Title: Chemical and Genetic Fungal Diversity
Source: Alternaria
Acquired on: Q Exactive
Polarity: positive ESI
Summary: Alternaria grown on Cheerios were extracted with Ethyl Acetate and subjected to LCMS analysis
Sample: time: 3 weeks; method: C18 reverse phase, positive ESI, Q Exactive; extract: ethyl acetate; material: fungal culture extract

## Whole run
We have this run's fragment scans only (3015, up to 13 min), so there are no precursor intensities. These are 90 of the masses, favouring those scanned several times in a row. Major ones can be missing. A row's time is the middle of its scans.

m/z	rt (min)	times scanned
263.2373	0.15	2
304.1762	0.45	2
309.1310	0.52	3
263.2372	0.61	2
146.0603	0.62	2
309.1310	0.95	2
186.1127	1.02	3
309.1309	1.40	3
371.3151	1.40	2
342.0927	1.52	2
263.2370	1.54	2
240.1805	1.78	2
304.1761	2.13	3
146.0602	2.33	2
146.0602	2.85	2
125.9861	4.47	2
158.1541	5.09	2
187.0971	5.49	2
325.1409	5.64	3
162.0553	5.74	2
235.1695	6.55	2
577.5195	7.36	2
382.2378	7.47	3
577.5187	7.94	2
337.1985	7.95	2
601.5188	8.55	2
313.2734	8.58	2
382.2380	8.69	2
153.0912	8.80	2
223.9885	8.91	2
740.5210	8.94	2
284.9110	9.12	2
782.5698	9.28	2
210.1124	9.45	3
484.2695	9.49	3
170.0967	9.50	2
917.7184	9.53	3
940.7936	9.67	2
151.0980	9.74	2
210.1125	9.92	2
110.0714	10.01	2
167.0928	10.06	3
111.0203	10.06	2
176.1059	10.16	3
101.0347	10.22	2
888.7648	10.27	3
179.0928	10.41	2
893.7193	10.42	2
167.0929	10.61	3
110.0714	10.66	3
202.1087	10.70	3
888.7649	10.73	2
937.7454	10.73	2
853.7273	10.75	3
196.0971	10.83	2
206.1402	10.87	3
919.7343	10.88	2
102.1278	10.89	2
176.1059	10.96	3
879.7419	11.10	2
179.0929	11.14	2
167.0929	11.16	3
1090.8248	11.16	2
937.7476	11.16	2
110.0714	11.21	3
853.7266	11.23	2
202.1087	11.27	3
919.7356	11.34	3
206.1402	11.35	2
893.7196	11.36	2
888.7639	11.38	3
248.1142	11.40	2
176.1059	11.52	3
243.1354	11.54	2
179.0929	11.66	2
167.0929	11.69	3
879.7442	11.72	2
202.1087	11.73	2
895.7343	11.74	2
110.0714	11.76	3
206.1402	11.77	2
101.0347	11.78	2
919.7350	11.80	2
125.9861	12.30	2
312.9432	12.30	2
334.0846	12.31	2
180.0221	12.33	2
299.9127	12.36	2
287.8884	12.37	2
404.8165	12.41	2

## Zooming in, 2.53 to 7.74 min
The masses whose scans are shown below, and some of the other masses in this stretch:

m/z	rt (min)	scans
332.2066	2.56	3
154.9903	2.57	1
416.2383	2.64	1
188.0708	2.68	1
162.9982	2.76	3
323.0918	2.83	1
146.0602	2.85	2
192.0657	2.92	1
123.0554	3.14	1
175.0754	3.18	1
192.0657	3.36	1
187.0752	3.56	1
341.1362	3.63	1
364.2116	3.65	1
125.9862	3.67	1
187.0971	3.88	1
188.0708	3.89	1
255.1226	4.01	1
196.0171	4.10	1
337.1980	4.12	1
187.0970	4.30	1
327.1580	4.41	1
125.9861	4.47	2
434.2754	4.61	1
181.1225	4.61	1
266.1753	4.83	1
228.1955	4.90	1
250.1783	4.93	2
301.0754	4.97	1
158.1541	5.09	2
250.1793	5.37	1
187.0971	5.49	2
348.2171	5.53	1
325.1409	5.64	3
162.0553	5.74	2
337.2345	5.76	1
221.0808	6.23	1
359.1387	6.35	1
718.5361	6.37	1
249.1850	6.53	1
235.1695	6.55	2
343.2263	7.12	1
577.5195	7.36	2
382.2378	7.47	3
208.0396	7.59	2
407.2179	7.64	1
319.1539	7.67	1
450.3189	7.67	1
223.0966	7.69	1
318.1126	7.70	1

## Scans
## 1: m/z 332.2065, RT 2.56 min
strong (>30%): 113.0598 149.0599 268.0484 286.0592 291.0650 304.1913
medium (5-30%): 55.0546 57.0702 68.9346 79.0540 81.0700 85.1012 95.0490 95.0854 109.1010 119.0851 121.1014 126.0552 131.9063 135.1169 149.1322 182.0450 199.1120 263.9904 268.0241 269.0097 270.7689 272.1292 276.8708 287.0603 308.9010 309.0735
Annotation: Tentative composition C16H30NO6+. This scan alone may not settle the call.

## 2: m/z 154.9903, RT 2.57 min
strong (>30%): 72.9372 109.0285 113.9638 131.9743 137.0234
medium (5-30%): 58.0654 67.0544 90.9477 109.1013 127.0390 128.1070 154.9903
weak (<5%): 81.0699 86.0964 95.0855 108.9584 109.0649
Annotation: Probably not a sample metabolite as such: iron adduct ion, FeC4H7N2O+. (p = 0.93)

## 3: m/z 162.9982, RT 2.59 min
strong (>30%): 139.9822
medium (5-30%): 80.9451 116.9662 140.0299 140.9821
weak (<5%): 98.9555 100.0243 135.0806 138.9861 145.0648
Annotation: Likely inorganic or metal-containing ion. This scan alone may not settle the call. (p = 0.78)

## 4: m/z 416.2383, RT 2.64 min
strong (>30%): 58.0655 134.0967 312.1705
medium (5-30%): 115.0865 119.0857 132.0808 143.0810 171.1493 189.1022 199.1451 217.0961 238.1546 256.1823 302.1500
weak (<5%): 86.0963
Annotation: [M+H]+ of C22H30N4O4; a weak lead is Tentoxin, CC(C)CC1NC(=O)C(C)N(C)C(=O)CNC(=O)C(=Cc2ccccc2)N(C)C1=O or something close to it. The selected precursor is its M+1 isotope peak. (p = 0.51)

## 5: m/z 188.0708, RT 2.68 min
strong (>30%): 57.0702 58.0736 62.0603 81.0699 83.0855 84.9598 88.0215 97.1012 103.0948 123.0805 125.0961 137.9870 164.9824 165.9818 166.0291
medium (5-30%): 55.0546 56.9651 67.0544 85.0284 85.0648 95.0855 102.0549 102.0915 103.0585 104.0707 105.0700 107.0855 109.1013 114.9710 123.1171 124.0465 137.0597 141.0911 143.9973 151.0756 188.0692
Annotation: Composition C11H10NO2+; not identified further. Another ion of the same compound would help confirm this. Some main peaks are unassigned, so the spectrum may be mixed.

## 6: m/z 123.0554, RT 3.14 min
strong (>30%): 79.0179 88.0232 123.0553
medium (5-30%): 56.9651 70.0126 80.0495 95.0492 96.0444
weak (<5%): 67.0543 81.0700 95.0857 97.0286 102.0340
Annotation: Likely formula C6H6N2O ([M+H]+, ion C6H7N2O+). (p = 0.95). Likely class: Pyridines and derivatives.
Annotated peaks: 123.0553 C6H7N2O+ (precursor); 96.0444 C5H6NO+ (loss of HCN); 80.0495 C5H6N+ (loss of HNCO); 79.0179 C5H3O+ (loss of CH4N2); 67.0543 C5H7+ (loss of CN2O)
Candidates for C6H6N2O [M+H]+, with the chance of each: 0.20 Nicotinamide, NC(=O)c1cccnc1; 0.80 not listed

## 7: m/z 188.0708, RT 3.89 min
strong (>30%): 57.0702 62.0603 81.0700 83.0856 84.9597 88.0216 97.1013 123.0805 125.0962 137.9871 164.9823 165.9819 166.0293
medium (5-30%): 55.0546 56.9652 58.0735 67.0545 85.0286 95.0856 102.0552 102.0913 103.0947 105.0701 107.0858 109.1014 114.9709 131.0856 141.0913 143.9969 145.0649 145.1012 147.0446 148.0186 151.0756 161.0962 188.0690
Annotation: Composition C11H10NO2+; not identified further. This scan alone may not settle the call. Some main peaks are unassigned, so the spectrum may be mixed.

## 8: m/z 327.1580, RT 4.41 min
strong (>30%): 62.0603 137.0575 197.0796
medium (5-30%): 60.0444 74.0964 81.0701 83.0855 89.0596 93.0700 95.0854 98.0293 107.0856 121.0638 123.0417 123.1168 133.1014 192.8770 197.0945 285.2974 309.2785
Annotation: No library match. No confident formula. By mass alone: 133.1014 C10H13+, 123.1168 C9H15+, 107.0856 C8H11+, 95.0854 C7H11+, 93.0700 C7H9+, 89.0596 C4H9O2+, 83.0855 C6H11+, 81.0701 C6H9+, 74.0964 C4H12N+, 62.0603 C2H8NO+, 60.0444 C2H6NO+.

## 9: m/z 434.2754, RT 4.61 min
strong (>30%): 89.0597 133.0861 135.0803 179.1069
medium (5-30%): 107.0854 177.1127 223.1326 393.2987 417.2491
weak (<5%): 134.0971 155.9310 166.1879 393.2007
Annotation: Likely formula C21H36O8 ([M+NH4]+, ion C21H40NO8+). (p = 0.93).
Annotated peaks: 417.2491 C21H37O8+ (loss of NH3); 223.1326 C13H19O3+; 179.1069 C11H15O2+; 177.1127 C8H17O4+; 135.0803 C9H11O+; 133.0861 C6H13O3+; 107.0854 C8H11+; 89.0597 C4H9O2+

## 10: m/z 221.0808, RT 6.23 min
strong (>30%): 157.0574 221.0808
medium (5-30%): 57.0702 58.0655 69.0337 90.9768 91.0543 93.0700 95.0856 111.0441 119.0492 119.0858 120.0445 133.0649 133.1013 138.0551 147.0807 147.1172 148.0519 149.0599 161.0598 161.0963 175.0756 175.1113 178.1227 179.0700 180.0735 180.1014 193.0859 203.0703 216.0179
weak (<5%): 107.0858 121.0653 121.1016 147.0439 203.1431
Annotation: Composition C12H13O4+; not identified further. (p = 1.00).
Annotated peaks: 221.0808 C12H13O4+ (precursor); 203.0703 C12H11O3+ (loss of H2O); 193.0859 C11H13O3+ (loss of CO); 179.0700 C10H11O3+ (loss of C2H2O); 175.0756 C11H11O2+ (loss of CH2O2); 161.0598 C10H9O2+ (loss of C2H4O2); 149.0599 C9H9O2+ (loss of C3H4O2); 148.0519 C9H8O2+•; 147.0807 C10H11O+ (loss of C2H2O3); 147.0439 C9H7O2+ (loss of C3H6O2); 133.1013 C10H13+ (loss of C2O4); 133.0649 C9H9O+ (loss of C3H4O3); 121.1016 C9H13+ (loss of C3O4); 121.0653 C8H9O+; 119.0858 C9H11+; 119.0492 C8H7O+; 111.0441 C6H7O2+; 107.0858 C8H11+; 93.0700 C7H9+; 91.0543 C7H7+; 69.0337 C4H5O+; 57.0702 C4H9+

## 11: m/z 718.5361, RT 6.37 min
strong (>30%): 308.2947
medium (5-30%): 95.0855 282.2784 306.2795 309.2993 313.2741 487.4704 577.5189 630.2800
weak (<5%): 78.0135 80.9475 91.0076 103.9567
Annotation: Lipid PE 34:1 (C39H76NO8P, [M+H]+); chains and positions are not fixed. (p = 0.91).
Annotated peaks: 577.5189 C37H69O4+; 313.2741 C19H37O3+; 308.2947 C20H38NO+; 306.2795 C20H36NO+; 282.2784 C18H36NO+; 95.0855 C7H11+

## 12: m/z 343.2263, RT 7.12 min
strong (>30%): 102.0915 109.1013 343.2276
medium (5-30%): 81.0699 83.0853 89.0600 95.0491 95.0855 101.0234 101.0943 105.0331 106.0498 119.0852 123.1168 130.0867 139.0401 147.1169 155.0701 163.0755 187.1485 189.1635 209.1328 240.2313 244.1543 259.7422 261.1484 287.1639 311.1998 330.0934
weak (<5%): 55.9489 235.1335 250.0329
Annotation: Tentative composition C22H31O3+. (p = 0.89).
Annotated peaks: 343.2276 C22H31O3+ (precursor); 311.1998 C21H27O2+ (loss of CH4O); 287.1639 C18H23O3+ (loss of C4H8); 261.1484 C16H21O3+ (loss of C6H10); 235.1335 C14H19O3+; 209.1328 C16H17+; 189.1635 C14H21+; 187.1485 C14H19+; 163.0755 C10H11O2+; 155.0701 C8H11O3+; 147.1169 C11H15+; 123.1168 C9H15+; 119.0852 C9H11+; 109.1013 C8H13+; 105.0331 C7H5O+; 101.0234 C4H5O3+; 95.0855 C7H11+; 95.0491 C6H7O+; 83.0853 C6H11+; 81.0699 C6H9+

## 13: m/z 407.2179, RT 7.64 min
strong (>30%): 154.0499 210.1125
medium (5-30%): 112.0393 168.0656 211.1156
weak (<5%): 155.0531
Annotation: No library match. No confident formula. By mass alone: 168.0656 C8H10NO3+, 154.0499 C7H8NO3+, 112.0393 C5H6NO2+.

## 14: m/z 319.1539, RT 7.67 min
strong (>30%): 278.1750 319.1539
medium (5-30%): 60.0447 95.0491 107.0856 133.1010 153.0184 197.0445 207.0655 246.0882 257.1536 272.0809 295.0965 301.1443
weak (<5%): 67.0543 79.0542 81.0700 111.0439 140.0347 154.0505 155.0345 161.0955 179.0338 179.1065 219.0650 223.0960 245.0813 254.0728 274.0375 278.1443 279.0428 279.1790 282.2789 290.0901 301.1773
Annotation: Likely formula C18H22O5 ([M+H]+, ion C18H23O5+).

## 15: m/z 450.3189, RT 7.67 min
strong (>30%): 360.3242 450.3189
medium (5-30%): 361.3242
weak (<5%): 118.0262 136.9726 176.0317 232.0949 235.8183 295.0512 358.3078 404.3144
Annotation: Tentative composition C24H45NNaO5+. (p = 0.66).
Annotated peaks: 450.3189 C24H45NNaO5+ (precursor); 404.3144 C23H43NNaO3+ (loss of CH2O2); 360.3242 C22H43NNaO+ (loss of C2H2O4); 358.3078 C22H41NNaO+ (loss of C2H4O4); 118.0262 C5H5NNaO+

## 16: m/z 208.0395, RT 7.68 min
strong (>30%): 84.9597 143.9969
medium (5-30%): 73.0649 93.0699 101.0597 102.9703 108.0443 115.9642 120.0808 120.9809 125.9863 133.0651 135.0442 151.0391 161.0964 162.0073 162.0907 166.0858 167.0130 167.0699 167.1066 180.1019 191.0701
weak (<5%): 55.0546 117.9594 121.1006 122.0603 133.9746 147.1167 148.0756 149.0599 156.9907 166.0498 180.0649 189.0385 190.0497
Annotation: Probably not a sample metabolite as such: calcium adduct ion, CaC7H10N3O2+. This scan alone may not settle the call. (p = 0.79)

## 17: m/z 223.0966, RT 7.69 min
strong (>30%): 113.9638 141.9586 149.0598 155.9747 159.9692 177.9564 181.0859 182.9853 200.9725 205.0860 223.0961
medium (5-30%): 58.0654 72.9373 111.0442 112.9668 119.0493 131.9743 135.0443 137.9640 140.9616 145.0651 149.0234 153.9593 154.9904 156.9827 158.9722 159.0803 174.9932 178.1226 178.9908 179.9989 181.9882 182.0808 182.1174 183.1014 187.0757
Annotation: Composition C12H15O4+; not identified further. This scan alone may not settle the call. Some main peaks are unassigned, so the spectrum may be mixed.

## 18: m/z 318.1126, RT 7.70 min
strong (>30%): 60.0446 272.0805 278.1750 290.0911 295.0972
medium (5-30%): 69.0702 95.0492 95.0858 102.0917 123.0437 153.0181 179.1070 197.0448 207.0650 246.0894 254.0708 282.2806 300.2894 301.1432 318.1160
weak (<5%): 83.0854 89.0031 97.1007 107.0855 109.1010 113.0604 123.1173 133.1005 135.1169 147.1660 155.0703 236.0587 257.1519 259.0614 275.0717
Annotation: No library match. No confident formula. By mass alone: 123.0437 C7H7O2+, 102.0917 C5H12NO+, 95.0858 C7H11+, 95.0492 C6H7O+, 69.0702 C5H9+, 60.0446 C2H6NO+.

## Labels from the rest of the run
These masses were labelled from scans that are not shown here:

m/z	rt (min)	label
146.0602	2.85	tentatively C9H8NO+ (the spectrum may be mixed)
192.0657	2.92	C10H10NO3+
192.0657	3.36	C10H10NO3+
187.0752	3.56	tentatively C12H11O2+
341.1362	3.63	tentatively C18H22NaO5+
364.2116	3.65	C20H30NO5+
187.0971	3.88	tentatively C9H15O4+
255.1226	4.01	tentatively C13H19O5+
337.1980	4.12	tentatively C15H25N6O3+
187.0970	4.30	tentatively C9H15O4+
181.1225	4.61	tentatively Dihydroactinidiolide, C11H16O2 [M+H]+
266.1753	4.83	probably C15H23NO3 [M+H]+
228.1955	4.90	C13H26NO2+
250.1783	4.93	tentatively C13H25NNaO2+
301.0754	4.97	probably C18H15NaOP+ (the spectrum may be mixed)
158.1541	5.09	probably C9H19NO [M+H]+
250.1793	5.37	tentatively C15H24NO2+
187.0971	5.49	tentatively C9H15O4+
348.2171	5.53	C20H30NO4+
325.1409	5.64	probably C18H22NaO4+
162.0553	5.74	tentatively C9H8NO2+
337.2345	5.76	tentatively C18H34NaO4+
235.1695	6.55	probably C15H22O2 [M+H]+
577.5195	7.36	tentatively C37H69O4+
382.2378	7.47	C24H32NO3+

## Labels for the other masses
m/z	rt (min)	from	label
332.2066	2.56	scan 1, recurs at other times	tentatively C16H30NO6+ (perhaps background, or a peak's tail)
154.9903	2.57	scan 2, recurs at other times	probably an iron adduct ion (perhaps background, or a peak's tail)
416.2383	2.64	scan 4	perhaps an isotope peak of C22H31N4O4+
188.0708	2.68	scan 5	probably C11H10NO2+ (the spectrum may be mixed)
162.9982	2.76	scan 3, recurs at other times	probably an inorganic or metal-containing ion (perhaps background, or a peak's tail)
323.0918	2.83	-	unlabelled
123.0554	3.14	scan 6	probably C6H6N2O [M+H]+
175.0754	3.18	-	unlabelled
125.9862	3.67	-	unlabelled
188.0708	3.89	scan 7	probably C11H10NO2+ (the spectrum may be mixed)
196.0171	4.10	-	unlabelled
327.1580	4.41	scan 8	unlabelled
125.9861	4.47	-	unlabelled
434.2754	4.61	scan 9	probably C21H36O8 [M+NH4]+
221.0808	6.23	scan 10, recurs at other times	C12H13O4+ (perhaps background, or a peak's tail)
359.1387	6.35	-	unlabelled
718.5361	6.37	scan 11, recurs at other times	PE 34:1, C39H76NO8P [M+H]+ (perhaps background, or a peak's tail)
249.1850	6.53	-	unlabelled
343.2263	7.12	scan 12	tentatively C22H31O3+
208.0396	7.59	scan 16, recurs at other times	probably a calcium adduct ion (perhaps background, or a peak's tail)
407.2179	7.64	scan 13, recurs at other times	unlabelled (perhaps background, or a peak's tail)
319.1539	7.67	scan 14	probably C18H22O5 [M+H]+
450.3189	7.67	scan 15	tentatively C24H45NNaO5+
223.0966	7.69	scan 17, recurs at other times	probably C12H15O4+ (the spectrum may be mixed) (perhaps background, or a peak's tail)
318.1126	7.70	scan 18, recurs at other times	unlabelled (perhaps background, or a peak's tail)